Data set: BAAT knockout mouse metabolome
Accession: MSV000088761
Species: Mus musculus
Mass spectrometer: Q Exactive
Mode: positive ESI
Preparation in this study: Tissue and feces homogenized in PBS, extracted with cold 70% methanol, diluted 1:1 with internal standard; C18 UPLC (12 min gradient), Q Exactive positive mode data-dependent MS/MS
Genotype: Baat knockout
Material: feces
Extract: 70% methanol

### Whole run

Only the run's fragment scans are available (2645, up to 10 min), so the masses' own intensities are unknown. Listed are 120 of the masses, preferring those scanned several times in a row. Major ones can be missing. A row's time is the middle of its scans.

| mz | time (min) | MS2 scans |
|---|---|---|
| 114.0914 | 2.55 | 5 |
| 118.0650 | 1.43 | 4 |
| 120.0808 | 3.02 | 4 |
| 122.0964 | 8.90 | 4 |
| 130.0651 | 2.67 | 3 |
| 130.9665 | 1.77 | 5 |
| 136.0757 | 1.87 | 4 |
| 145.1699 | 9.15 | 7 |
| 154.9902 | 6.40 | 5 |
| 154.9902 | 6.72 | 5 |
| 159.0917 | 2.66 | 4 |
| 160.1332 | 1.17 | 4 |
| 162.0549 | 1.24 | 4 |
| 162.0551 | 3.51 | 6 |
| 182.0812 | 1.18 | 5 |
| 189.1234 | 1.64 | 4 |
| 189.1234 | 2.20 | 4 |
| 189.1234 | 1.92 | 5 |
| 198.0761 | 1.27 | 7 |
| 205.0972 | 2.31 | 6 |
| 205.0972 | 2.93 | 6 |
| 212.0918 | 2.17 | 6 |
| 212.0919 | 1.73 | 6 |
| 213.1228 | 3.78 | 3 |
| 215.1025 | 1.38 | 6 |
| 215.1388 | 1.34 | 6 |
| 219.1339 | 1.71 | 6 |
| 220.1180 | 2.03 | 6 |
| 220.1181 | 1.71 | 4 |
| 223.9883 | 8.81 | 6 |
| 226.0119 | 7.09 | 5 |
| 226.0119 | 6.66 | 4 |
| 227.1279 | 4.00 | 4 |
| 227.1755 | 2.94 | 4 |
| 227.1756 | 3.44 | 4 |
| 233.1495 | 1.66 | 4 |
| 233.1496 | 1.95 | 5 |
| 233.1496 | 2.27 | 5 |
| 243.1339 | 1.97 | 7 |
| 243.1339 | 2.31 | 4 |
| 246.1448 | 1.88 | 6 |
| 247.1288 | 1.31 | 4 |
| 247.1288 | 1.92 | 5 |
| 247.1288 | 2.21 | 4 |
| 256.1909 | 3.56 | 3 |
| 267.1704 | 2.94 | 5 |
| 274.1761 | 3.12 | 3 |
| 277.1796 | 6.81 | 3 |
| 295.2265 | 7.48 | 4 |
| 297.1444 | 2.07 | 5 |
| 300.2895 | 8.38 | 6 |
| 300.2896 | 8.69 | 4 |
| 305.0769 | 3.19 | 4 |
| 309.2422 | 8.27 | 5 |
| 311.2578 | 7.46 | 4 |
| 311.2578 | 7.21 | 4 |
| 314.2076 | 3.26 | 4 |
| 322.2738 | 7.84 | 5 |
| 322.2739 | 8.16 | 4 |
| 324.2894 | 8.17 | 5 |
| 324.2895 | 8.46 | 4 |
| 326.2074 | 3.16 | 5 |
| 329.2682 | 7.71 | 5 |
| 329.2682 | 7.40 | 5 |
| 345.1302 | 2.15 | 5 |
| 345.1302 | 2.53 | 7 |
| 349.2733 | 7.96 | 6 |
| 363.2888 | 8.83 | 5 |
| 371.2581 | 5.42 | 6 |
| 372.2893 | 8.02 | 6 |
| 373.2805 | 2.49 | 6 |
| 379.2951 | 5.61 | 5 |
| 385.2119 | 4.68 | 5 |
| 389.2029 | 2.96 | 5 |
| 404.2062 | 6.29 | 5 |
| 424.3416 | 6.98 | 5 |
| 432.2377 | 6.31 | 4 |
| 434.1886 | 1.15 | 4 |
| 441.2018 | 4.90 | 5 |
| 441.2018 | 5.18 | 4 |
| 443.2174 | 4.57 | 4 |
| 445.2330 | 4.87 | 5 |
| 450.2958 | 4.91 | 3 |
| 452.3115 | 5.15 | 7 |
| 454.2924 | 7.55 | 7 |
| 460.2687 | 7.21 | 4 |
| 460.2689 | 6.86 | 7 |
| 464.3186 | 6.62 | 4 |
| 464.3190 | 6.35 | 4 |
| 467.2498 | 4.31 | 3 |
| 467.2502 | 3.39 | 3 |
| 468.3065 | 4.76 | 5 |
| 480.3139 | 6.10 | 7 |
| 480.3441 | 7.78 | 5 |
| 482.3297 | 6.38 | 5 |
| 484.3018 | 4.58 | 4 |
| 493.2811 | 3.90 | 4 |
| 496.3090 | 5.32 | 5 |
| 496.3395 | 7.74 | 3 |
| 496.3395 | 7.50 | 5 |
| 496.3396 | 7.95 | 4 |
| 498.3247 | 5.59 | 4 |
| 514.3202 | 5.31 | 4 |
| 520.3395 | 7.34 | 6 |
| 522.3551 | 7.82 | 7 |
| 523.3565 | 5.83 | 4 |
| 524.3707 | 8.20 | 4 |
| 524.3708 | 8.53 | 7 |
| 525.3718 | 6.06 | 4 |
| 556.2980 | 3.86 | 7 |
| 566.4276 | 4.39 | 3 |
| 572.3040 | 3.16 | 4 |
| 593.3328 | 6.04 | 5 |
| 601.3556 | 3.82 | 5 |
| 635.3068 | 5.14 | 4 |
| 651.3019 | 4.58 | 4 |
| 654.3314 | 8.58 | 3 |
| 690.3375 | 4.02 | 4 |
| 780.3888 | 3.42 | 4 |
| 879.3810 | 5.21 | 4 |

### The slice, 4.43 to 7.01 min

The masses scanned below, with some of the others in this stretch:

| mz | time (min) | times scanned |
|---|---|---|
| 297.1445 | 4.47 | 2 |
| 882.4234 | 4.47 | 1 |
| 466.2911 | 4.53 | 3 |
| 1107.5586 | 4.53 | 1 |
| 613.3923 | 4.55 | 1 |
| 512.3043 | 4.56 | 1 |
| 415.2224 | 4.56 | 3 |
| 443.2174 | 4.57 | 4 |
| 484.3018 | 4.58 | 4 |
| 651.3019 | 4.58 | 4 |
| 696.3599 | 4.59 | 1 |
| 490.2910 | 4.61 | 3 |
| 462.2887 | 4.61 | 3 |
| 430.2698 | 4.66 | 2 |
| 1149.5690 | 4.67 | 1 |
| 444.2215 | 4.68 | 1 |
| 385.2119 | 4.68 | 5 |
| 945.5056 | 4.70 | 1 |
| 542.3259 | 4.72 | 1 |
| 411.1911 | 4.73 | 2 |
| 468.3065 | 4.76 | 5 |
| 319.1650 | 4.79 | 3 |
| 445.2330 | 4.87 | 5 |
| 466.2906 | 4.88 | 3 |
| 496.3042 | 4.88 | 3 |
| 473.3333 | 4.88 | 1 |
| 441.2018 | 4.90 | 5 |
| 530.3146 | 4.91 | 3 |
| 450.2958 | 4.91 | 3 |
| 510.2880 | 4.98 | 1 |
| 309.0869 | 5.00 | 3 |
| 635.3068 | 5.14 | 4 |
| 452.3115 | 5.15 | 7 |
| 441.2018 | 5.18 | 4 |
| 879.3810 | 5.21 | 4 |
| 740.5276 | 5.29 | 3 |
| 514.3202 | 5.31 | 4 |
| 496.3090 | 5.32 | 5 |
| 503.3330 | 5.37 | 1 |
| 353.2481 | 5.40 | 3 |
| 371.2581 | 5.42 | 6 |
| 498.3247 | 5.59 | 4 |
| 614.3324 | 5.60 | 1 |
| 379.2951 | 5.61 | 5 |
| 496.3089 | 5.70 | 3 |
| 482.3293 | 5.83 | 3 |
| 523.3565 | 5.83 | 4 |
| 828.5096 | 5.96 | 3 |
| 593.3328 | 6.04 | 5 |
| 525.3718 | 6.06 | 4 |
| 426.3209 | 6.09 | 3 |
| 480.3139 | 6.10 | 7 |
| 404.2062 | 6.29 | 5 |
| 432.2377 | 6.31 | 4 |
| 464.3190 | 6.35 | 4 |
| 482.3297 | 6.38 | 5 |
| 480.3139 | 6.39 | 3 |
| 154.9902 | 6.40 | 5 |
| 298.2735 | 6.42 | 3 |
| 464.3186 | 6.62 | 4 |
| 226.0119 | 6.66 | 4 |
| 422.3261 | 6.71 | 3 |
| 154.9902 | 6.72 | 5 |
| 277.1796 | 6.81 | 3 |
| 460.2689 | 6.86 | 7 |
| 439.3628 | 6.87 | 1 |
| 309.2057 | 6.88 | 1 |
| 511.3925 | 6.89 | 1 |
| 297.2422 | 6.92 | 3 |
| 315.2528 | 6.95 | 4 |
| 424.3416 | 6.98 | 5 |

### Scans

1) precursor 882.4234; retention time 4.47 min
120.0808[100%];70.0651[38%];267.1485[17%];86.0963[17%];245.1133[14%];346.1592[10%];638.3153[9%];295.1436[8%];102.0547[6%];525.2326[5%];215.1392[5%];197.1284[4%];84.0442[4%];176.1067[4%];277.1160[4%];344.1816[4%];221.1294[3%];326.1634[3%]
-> By mass alone: 120.0808 C8H10N+, 102.0547 C4H8NO2+, 86.0963 C5H12N+, 70.0651 C4H8N+. Formula: undetermined. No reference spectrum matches.

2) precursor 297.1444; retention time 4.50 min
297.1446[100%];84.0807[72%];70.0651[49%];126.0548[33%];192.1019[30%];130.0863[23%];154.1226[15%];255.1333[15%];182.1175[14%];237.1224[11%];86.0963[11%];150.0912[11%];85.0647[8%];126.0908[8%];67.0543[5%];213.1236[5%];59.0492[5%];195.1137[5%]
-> Ion formula probably C14H21N2O5+. Estimated probability 0.50.
Fragment ions: 59.0492: C3H7O+ | 67.0543: C5H7+ | 70.0651: C4H8N+ | 84.0807: C5H10N+ | 85.0647: C5H9O+ | 86.0963: C5H12N+ | 126.0548: C6H8NO2+ | 126.0908: C7H12NO+ | 130.0863: C6H12NO2+ | 150.0912: C9H12NO+ | 154.1226: C9H16NO+ | 182.1175: C10H16NO2+ | 192.1019: C11H14NO2+ | 195.1137: C10H15N2O2+ | 213.1236: C10H17N2O3+ (loss of C4H4O2) | 237.1224: C12H17N2O3+ (loss of C2H4O2) | 255.1333: C12H19N2O4+ (loss of C2H2O) | 297.1446: C14H21N2O5+ precursor

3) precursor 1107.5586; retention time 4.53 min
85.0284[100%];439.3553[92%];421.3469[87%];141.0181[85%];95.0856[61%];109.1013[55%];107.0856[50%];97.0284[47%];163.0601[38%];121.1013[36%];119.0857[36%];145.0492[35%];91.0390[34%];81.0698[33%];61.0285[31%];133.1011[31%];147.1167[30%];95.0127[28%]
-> [M+H]+ of C53H86O24; a weak lead is CC1(C)CC2C3=CCC4C5(C)CCC(OC6OC(C(=O)O)C(O)C(O)C6OC6OC(CO)C(O)C(O)C6OC6OC(CO)C(O)C(O)C6O)C(C)(CO)C5CCC4(C)C3(C)CCC2(C)C(OC2OCC(O)C(O)C2O)C1O or something close to it. Estimated probability 0.53.
Fragment ions: 61.0285: C2H5O2+ | 81.0698: C6H9+ | 85.0284: C4H5O2+ | 91.0390: C3H7O3+ | 95.0127: C5H3O2+ | 95.0856: C7H11+ | 97.0284: C5H5O2+ | 107.0856: C8H11+ | 109.1013: C8H13+ | 119.0857: C9H11+ | 121.1013: C9H13+ | 133.1011: C10H13+ | 141.0181: C6H5O4+ | 145.0492: C6H9O4+ | 147.1167: C11H15+ | 163.0601: C6H11O5+ | 421.3469: C30H45O+ | 439.3553: C30H47O2+

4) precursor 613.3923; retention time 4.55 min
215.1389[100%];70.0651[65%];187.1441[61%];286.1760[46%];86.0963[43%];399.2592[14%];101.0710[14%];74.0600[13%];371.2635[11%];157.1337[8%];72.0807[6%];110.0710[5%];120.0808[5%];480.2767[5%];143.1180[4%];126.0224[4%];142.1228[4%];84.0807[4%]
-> [M+H]+ of C29H52N6O8; a weak lead is CCC(C)C(NC(=O)C(N)C(C)O)C(=O)NC(CC(C)C)C(=O)NC(C)C(=O)N1CCCC1C(=O)NC(C(=O)O)C(C)C or something close to it. Estimated probability 0.52.
Fragment ions: 70.0651: C4H8N+ | 72.0807: C4H10N+ | 74.0600: C3H8NO+ | 84.0807: C5H10N+ | 86.0963: C5H12N+ | 101.0710: C4H9N2O+ | 110.0710: C5H8N3+ | 120.0808: C8H10N+ | 142.1228: C8H16NO+ | 143.1180: C7H15N2O+ | 157.1337: C8H17N2O+ | 187.1441: C9H19N2O2+ | 215.1389: C10H19N2O3+ | 286.1760: C13H24N3O4+ | 371.2635: C18H35N4O4+ | 399.2592: C19H35N4O5+

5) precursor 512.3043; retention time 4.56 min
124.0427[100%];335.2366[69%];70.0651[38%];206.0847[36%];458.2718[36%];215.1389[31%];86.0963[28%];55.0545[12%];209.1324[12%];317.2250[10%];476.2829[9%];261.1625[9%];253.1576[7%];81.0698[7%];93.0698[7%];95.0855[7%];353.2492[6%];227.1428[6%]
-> Ion formula probably C27H46NO6S+. Estimated probability 0.71. Likely class: Steroids and steroid derivatives.
Fragment ions: 55.0545: C4H7+ | 70.0651: C4H8N+ | 81.0698: C6H9+ | 86.0963: C5H12N+ | 93.0698: C7H9+ | 95.0855: C7H11+ | 124.0427: C3H10NO2S+ | 206.0847: C8H16NO3S+ | 209.1324: C16H17+ | 227.1428: C16H19O+ | 253.1576: C18H21O+ | 317.2250: C24H29+ | 335.2366: C24H31O+ | 353.2492: C21H37O2S+ | 458.2718: C27H40NO3S+ (loss of 3 H2O) | 476.2829: C27H42NO4S+ (loss of 2 H2O)
Possible structures for C27H45NO6S [M+H]+ (probability): CC(CCC(=O)NCCS(C)(=O)=O)C1CCC2C3C(=O)CC4CC(O)CCC4(C)C3CC(O)C12C (in silico), p=21% | something else, p=79%

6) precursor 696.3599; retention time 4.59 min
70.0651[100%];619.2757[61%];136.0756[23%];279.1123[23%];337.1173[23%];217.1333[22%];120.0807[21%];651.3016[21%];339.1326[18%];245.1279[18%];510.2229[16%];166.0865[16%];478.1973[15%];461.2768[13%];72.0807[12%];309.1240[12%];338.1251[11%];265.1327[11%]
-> Mass differences fit C2H7N to 651.3016. By mass alone: 166.0865 C9H12NO2+, 136.0756 C8H10NO+, 120.0807 C8H10N+, 72.0807 C4H10N+, 70.0651 C4H8N+. Formula: undetermined. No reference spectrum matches.

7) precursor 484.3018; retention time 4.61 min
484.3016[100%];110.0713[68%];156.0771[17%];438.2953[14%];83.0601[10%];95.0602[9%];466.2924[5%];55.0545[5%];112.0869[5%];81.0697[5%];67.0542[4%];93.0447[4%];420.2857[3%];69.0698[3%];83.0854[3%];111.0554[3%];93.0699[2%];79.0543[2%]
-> C24H42N3O7+; most likely C24H41N3O7 as [M+H]+. No structure assigned. A better scan would help confirm this. Estimated probability 0.76.
Fragment ions: 55.0545: C4H7+ | 67.0542: C5H7+ | 69.0698: C5H9+ | 81.0697: C6H9+ | 83.0601: C4H7N2+ | 93.0447: C5H5N2+ | 95.0602: C5H7N2+ | 110.0713: C5H8N3+ | 112.0869: C5H10N3+ | 156.0771: C6H10N3O2+ | 420.2857: C23H38N3O4+ (loss of CH2O2 + H2O) | 438.2953: C23H40N3O5+ (loss of CH2O2) | 466.2924: C24H40N3O6+ (loss of H2O) | 484.3016: C24H42N3O7+ precursor

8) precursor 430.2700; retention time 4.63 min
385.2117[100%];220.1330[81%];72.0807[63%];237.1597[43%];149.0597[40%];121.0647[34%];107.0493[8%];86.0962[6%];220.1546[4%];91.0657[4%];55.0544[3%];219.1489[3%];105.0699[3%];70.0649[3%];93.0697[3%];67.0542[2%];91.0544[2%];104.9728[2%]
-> Mass differences fit C2H7N to 385.2117. Formula candidates: C24H36N3O4+ 0.60. If right, neutral C24H35N3O4, [M+H]+. Assuming C24H36N3O4+: assigned product ions: 385.2117 C22H29N2O4+, 237.1597 C13H21N2O2+, 220.1546 C10H22NO4+, 220.1330 C13H18NO2+, 149.0597 C9H9O2+, 121.0647 C8H9O+, 107.0493 C7H7O+, 86.0962 C5H12N+, 72.0807 C4H10N+. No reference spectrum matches.

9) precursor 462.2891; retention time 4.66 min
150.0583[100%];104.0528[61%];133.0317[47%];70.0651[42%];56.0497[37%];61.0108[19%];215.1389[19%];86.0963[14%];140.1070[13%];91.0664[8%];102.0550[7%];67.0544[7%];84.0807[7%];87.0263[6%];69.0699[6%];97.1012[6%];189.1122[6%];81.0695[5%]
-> Ion formula probably C23H44NO6S+. A better scan would help confirm this. Estimated probability 0.69.
Fragment ions: 56.0497: C3H6N+ | 61.0108: C2H5S+ | 67.0544: C5H7+ | 69.0699: C5H9+ | 70.0651: C4H8N+ | 81.0695: C6H9+ | 84.0807: C5H10N+ | 86.0963: C5H12N+ | 87.0263: C4H7S+ | 97.1012: C7H13+ | 102.0550: C4H8NO2+ | 104.0528: C4H10NS+ | 133.0317: C5H9O2S+ | 140.1070: C8H14NO+ | 150.0583: C5H12NO2S+ | 189.1122: C9H17O4+

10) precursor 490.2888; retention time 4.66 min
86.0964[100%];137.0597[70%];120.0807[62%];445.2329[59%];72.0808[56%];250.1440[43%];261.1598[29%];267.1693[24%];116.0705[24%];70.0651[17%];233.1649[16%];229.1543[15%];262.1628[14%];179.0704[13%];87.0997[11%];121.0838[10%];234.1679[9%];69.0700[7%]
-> C24H41N3NaO6+; most likely C24H41N3O6 as [M+Na]+. No structure assigned. Another ion of the same compound would help confirm this. Estimated probability 0.76.
Fragment ions: 69.0700: C5H9+ | 70.0651: C4H8N+ | 72.0808: C4H10N+ | 86.0964: C5H12N+ | 116.0705: C5H10NO2+ | 120.0807: C8H10N+ | 137.0597: C8H9O2+ | 179.0704: C10H11O3+ | 229.1543: C11H21N2O3+ | 233.1649: C14H21N2O+ | 250.1440: C14H20NO3+ | 261.1598: C15H21N2O2+ | 267.1693: C14H23N2O3+

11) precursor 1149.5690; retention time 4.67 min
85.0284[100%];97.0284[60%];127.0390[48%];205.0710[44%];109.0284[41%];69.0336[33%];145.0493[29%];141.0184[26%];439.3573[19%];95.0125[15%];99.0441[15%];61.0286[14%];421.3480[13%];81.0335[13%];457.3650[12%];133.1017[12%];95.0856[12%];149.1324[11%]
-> [M+H]+ of C55H88O25; a weak lead is CC(=O)OC1CC(C)(C)CC2C3=CCC4C5(C)CCC(OC6OC(C(=O)O)C(O)C(OC7OCC(O)C(O)C7OC7OC(CO)C(O)C(O)C7O)C6OC6OC(CO)C(O)C(O)C6O)C(C)(C)C5CCC4(C)C3(C)CC(O)C12CO or something close to it. Estimated probability 0.51.
Fragment ions: 61.0286: C2H5O2+ | 69.0336: C4H5O+ | 81.0335: C5H5O+ | 85.0284: C4H5O2+ | 95.0125: C5H3O2+ | 95.0856: C7H11+ | 97.0284: C5H5O2+ | 99.0441: C5H7O2+ | 109.0284: C6H5O2+ | 127.0390: C6H7O3+ | 133.1017: C10H13+ | 141.0184: C6H5O4+ | 145.0493: C6H9O4+ | 149.1324: C11H17+ | 205.0710: C8H13O6+ | 421.3480: C30H45O+ | 439.3573: C30H47O2+

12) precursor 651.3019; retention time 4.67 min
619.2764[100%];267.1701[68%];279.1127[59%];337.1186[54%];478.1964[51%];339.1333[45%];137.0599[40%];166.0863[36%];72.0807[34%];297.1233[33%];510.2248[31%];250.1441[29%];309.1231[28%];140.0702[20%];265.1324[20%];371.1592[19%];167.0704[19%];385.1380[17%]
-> C34H43N4O9+; most likely C34H42N4O9 as [M+H]+. No structure assigned. A better scan would help confirm this. Estimated probability 0.81.
Fragment ions: 72.0807: C4H10N+ | 137.0599: C8H9O2+ | 140.0702: C7H10NO2+ | 166.0863: C9H12NO2+ | 167.0704: C9H11O3+ | 250.1441: C14H20NO3+ | 265.1324: C17H17N2O+ | 267.1701: C14H23N2O3+ | 279.1127: C17H15N2O2+ | 297.1233: C17H17N2O3+ | 309.1231: C18H17N2O3+ | 337.1186: C19H17N2O4+ | 339.1333: C19H19N2O4+ | 371.1592: C20H23N2O5+ | 385.1380: C20H21N2O6+ | 478.1964: C26H28N3O6+ | 619.2764: C33H39N4O8+ (loss of CH4O)

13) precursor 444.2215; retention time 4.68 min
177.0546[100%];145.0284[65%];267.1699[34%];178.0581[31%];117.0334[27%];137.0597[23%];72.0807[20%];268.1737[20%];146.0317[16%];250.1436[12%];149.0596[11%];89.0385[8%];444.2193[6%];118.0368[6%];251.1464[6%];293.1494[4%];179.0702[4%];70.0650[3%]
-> Ion formula probably C24H31N2O6+. What was isolated is the M+1 isotope of that ion. Estimated probability 0.83.

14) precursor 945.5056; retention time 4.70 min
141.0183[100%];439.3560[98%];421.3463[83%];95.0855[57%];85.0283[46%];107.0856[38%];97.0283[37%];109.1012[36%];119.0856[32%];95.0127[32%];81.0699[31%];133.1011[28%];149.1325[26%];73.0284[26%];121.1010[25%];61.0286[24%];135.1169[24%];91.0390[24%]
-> C47H77O19+; most likely C47H76O19 as [M+H]+. No structure assigned. Estimated probability 0.97.
Fragment ions: 61.0286: C2H5O2+ | 73.0284: C3H5O2+ | 81.0699: C6H9+ | 85.0283: C4H5O2+ | 91.0390: C3H7O3+ | 95.0127: C5H3O2+ | 95.0855: C7H11+ | 97.0283: C5H5O2+ | 107.0856: C8H11+ | 109.1012: C8H13+ | 119.0856: C9H11+ | 121.1010: C9H13+ | 133.1011: C10H13+ | 135.1169: C10H15+ | 141.0183: C6H5O4+ | 149.1325: C11H17+ | 421.3463: C30H45O+ | 439.3560: C30H47O2+
Possible structures for C47H76O19 [M+H]+ (probability): Kudzusaponin SA2, CC1(C)CC2C3=CCC4C5(C)CCC(OC6OC(C(=O)O)C(O)C(O)C6OC6OC(CO)C(O)C(O)C6O)C(C)(CO)C5CCC4(C)C3(C)CCC2(C)C(OC2OCC(O)C(O)C2O)C1O, p=15% | something else, p=85%

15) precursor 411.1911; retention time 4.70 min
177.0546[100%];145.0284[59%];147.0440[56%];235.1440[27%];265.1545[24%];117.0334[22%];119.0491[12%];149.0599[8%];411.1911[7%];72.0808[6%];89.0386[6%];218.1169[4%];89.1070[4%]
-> [M+H]+ of C23H26N2O5, probably COc1cc(C=CC(=O)NCCCCNC(=O)C=Cc2ccc(O)cc2)ccc1O. Estimated probability 0.73. Likely class: Cinnamic acids and derivatives.
Fragment ions: 72.0808: C4H10N+ | 89.0386: C7H5+ | 117.0334: C8H5O+ | 119.0491: C8H7O+ (*C=Cc1ccc(O)cc1) | 145.0284: C9H5O2+ | 147.0440: C9H7O2+ coumaroyl acylium | 149.0599: C9H9O2+ | 177.0546: C10H9O3+ feruloyl acylium | 218.1169: C13H16NO2+ (*CCCCNC(=O)C=Cc1ccc(O)cc1) | 235.1440: C13H19N2O2+ (*NCCCCNC(=O)C=Cc1ccc(O)cc1) | 265.1545: C14H21N2O3+ | 411.1911: C23H27N2O5+ precursor
Possible structures for C23H26N2O5 [M+H]+ (probability): COc1cc(C=CC(=O)NCCCCNC(=O)C=Cc2ccc(O)cc2)ccc1O, p=73% | Coumaroyl feruloylputrescine, COc1cc(C=CC(=O)N(CCCCN)C(=O)C=Cc2ccc(O)cc2)ccc1O, p=4% | something else, p=23%

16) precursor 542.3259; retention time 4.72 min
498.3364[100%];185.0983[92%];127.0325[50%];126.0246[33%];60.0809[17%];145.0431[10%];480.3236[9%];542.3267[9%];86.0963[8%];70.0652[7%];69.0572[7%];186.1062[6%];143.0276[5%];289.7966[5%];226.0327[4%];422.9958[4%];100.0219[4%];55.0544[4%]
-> Mass differences fit CO2 to 498.3364. By mass alone: 86.0963 C5H12N+, 70.0652 C4H8N+, 60.0809 C3H10N+. Formula: undetermined. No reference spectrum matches.

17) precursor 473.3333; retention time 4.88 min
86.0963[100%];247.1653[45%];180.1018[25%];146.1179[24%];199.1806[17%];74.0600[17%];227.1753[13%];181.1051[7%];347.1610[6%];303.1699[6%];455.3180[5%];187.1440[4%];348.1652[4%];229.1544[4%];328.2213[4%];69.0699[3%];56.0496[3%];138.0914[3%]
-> By mass alone: 146.1179 C7H16NO2+, 86.0963 C5H12N+, 74.0600 C3H8NO+. Formula candidates: C23H45N4O6+ 0.16. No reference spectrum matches.

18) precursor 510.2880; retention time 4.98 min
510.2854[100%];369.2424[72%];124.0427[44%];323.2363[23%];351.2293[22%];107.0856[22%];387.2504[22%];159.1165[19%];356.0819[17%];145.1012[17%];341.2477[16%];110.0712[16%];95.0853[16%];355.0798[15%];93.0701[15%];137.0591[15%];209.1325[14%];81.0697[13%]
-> Ion formula probably C27H44NO6S+. Estimated probability 0.89.
Fragment ions: 81.0697: C6H9+ | 93.0701: C7H9+ | 95.0853: C7H11+ | 107.0856: C8H11+ | 124.0427: C3H10NO2S+ | 137.0591: C8H9O2+ | 145.1012: C11H13+ | 159.1165: C12H15+ | 209.1325: C16H17+ | 323.2363: C23H31O+ | 341.2477: C23H33O2+ | 369.2424: C24H33O3+ | 510.2854: C27H44NO6S+ precursor

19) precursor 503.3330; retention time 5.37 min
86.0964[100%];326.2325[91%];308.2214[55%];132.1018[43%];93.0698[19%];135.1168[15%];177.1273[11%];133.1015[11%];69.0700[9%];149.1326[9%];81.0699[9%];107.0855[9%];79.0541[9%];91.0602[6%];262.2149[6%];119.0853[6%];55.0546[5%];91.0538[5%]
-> By mass alone: 149.1326 C11H17+, 135.1168 C10H15+, 133.1015 C10H13+, 132.1018 C6H14NO2+, 119.0853 C9H11+, 107.0855 C8H11+, 93.0698 C7H9+, 86.0964 C5H12N+, 81.0699 C6H9+, 79.0541 C6H7+, 69.0700 C5H9+, 55.0546 C4H7+. Formula candidates: C25H47N2O8+ 0.31. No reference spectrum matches.

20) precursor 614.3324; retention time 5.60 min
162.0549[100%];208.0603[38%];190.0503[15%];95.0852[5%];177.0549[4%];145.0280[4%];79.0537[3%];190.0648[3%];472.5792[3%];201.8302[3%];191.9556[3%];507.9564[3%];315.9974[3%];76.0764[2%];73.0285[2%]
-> Formula candidates: C34H48NO9+ 0.72. Assuming C34H48NO9+: assigned ions: 208.0603 C10H10NO4+, 190.0503 C10H8NO3+, 177.0549 C10H9O3+, 162.0549 C9H8NO2+, 95.0852 C7H11+. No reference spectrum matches.

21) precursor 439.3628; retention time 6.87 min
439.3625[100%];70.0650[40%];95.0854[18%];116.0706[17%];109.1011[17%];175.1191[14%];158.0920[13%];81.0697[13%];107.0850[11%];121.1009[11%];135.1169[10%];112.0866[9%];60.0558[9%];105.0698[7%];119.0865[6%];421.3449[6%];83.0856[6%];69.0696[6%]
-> C24H47N4O3+; most likely C24H46N4O3 as [M+H]+. No structure assigned. Estimated probability 0.88. Likely class: Carboxylic acids and derivatives. A better scan would help confirm this.
Fragment ions: 69.0696: C5H9+ | 70.0650: C4H8N+ | 81.0697: C6H9+ | 83.0856: C6H11+ | 95.0854: C7H11+ | 105.0698: C8H9+ | 107.0850: C8H11+ | 109.1011: C8H13+ | 112.0866: C5H10N3+ | 116.0706: C5H10NO2+ | 121.1009: C9H13+ | 135.1169: C10H15+ | 158.0920: C6H12N3O2+ | 175.1191: C6H15N4O2+ | 439.3625: C24H47N4O3+ precursor

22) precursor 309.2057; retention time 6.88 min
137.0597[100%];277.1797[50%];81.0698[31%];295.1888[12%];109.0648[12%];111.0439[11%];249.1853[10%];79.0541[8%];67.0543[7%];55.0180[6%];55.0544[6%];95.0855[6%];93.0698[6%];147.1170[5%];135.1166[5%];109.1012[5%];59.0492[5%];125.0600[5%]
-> C18H29O4+; most likely C18H28O4 as [M+H]+. No structure assigned. Estimated probability 0.78.
Fragment ions: 55.0180: C3H3O+ | 55.0544: C4H7+ | 59.0492: C3H7O+ | 67.0543: C5H7+ | 79.0541: C6H7+ | 81.0698: C6H9+ | 93.0698: C7H9+ | 95.0855: C7H11+ | 109.0648: C7H9O+ | 109.1012: C8H13+ | 111.0439: C6H7O2+ | 125.0600: C7H9O2+ | 135.1166: C10H15+ | 137.0597: C8H9O2+ | 147.1170: C11H15+ | 249.1853: C16H25O2+ (loss of C2H4O2) | 277.1797: C17H25O3+ (loss of CH4O)

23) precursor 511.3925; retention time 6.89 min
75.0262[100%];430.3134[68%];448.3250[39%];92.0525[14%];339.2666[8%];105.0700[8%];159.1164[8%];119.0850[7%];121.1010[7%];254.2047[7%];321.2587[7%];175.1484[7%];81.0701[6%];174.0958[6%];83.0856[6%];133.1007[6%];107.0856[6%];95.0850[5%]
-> Ion formula probably C29H55N2O3S+. Estimated probability 0.66. Likely class: Steroids and steroid derivatives.
Fragment ions: 75.0262: C3H7S+ | 81.0701: C6H9+ | 83.0856: C6H11+ | 92.0525: C3H10NS+ | 95.0850: C7H11+ | 105.0700: C8H9+ | 107.0856: C8H11+ | 119.0850: C9H11+ | 121.1010: C9H13+ | 133.1007: C10H13+ | 159.1164: C12H15+ | 175.1484: C13H19+ | 430.3134: C27H44NOS+ | 448.3250: C27H46NO2S+

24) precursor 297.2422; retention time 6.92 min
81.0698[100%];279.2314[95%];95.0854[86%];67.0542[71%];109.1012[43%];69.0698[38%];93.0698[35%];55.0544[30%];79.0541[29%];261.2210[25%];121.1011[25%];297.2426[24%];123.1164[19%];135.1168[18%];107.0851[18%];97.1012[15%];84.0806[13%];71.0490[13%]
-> Mass differences fit H2O to 279.2314, 2 H2O to 261.2210. By mass alone: 135.1168 C10H15+, 123.1164 C9H15+, 121.1011 C9H13+, 109.1012 C8H13+, 107.0851 C8H11+, 97.1012 C7H13+, 95.0854 C7H11+, 93.0698 C7H9+, 84.0806 C5H10N+, 81.0698 C6H9+, 79.0541 C6H7+, 71.0490 C4H7O+, 69.0698 C5H9+, 67.0542 C5H7+, 55.0544 C4H7+. Formula: undetermined. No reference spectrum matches.

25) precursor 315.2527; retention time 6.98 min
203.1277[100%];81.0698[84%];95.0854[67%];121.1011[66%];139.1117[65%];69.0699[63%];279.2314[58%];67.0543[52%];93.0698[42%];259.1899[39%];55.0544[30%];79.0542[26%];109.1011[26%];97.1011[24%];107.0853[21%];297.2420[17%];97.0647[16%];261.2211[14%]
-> A weak lead: FA 18:1;O2, C18H34O4, [M+H]+. Estimated probability 0.55.
Fragment ions: 55.0544: C4H7+ | 67.0543: C5H7+ | 69.0699: C5H9+ | 79.0542: C6H7+ | 81.0698: C6H9+ | 93.0698: C7H9+ | 95.0854: C7H11+ | 97.0647: C6H9O+ | 97.1011: C7H13+ | 107.0853: C8H11+ | 109.1011: C8H13+ | 121.1011: C9H13+ | 139.1117: C9H15O+ | 203.1277: C10H19O4+ | 259.1899: C14H27O4+ (loss of C4H8) | 261.2211: C18H29O+ (loss of 3 H2O) | 279.2314: C18H31O2+ (loss of 2 H2O) | 297.2420: C18H33O3+ (loss of H2O)

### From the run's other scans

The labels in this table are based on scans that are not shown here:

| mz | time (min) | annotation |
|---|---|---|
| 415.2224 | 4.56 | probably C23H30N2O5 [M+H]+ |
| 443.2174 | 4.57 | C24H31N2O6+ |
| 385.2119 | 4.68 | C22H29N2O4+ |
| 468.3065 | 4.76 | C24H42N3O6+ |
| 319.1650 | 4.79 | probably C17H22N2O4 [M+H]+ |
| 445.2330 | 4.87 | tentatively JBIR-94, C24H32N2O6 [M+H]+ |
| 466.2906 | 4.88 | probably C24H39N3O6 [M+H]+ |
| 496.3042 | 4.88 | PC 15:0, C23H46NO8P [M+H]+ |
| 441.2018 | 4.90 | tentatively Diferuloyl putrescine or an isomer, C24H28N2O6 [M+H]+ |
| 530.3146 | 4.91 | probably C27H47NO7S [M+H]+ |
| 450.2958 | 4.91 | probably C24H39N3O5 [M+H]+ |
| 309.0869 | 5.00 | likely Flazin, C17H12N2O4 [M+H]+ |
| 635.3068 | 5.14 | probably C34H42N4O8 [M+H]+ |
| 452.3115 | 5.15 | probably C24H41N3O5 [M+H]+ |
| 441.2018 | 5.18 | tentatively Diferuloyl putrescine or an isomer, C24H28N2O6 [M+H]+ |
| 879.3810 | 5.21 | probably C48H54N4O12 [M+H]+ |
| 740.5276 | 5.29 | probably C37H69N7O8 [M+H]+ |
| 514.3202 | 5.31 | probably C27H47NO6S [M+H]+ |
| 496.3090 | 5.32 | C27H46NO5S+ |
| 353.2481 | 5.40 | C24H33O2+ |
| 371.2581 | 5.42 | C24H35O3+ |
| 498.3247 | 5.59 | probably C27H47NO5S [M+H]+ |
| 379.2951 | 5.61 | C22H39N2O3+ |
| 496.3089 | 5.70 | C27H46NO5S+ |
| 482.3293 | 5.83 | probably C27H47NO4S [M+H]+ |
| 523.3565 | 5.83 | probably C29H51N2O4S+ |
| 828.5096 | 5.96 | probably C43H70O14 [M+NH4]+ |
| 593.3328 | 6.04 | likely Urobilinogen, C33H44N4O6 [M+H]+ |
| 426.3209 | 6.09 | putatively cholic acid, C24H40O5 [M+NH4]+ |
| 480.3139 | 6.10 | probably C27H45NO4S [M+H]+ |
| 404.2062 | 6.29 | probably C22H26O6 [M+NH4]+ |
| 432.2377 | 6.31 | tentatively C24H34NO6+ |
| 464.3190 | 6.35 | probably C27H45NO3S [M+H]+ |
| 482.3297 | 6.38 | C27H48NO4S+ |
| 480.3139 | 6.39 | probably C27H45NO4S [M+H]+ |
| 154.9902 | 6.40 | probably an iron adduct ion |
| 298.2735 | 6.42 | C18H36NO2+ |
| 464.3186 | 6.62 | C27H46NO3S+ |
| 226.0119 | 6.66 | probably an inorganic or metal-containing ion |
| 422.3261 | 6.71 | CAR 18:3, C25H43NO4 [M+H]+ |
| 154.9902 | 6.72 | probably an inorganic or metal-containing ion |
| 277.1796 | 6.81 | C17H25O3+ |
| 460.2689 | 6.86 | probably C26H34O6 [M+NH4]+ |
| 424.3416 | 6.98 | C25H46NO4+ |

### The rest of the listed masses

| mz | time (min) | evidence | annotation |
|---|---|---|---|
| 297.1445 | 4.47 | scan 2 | tentatively C14H21N2O5+ |
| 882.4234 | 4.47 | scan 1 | unassigned |
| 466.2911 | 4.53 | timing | probably [M+H-H2O]+ of the molecule that gives 484.3018 (C24H41N3O7) |
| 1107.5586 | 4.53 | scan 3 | tentatively CC1(C)CC2C3=CCC4C5(C)CCC(OC6OC(C(=O)O)C(O)C(O)C6OC6OC(CO)C(O)C(O)C6OC6OC(CO)C(O)C(O)C6O)C(C)(CO)C5CCC4(C)C3(C)CCC2(C)C(OC2OCC(O)C(O)C2O)C1O or an isomer, C53H86O24 [M+H]+ |
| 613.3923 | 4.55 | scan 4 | tentatively CCC(C)C(NC(=O)C(N)C(C)O)C(=O)NC(CC(C)C)C(=O)NC(C)C(=O)N1CCCC1C(=O)NC(C(=O)O)C(C)C or an isomer, C29H52N6O8 [M+H]+ |
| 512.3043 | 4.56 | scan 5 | tentatively C27H46NO6S+ |
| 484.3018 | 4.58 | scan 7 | probably C24H41N3O7 [M+H]+ |
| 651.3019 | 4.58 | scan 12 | probably C34H42N4O9 [M+H]+ |
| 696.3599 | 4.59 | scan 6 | unassigned |
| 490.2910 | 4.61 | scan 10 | probably C24H41N3O6 [M+Na]+ |
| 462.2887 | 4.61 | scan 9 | tentatively C23H44NO6S+ |
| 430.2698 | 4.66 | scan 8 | unassigned |
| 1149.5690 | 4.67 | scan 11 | tentatively CC(=O)OC1CC(C)(C)CC2C3=CCC4C5(C)CCC(OC6OC(C(=O)O)C(O)C(OC7OCC(O)C(O)C7OC7OC(CO)C(O)C(O)C7O)C6OC6OC(CO)C(O)C(O)C6O)C(C)(C)C5CCC4(C)C3(C)CC(O)C12CO or an isomer, C55H88O25 [M+H]+ |
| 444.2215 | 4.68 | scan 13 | perhaps an isotope peak of C24H31N2O6+ |
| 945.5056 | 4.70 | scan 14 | probably C47H76O19 [M+H]+ |
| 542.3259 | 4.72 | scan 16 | unassigned |
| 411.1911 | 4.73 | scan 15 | likely COc1cc(C=CC(=O)NCCCCNC(=O)C=Cc2ccc(O)cc2)ccc1O, C23H26N2O5 [M+H]+ |
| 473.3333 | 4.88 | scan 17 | unassigned |
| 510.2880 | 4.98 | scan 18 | tentatively C27H44NO6S+ |
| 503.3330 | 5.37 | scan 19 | unassigned |
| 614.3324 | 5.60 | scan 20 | unassigned |
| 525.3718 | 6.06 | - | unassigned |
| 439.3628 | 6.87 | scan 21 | probably C24H46N4O3 [M+H]+ |
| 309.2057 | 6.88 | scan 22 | probably C18H28O4 [M+H]+ |
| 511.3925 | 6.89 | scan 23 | tentatively C29H55N2O3S+ |
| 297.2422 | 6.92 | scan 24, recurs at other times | unassigned (perhaps background, or a peak's tail) |
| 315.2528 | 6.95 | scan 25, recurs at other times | tentatively FA 18:1;O2, C18H34O4 [M+H]+ (perhaps background, or a peak's tail) |

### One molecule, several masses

- At 4.58 min, 2 masses probably come from one molecule, C24H41N3O7: 484.3018 [M+H]+ and 466.2911 [M+H-H2O]+.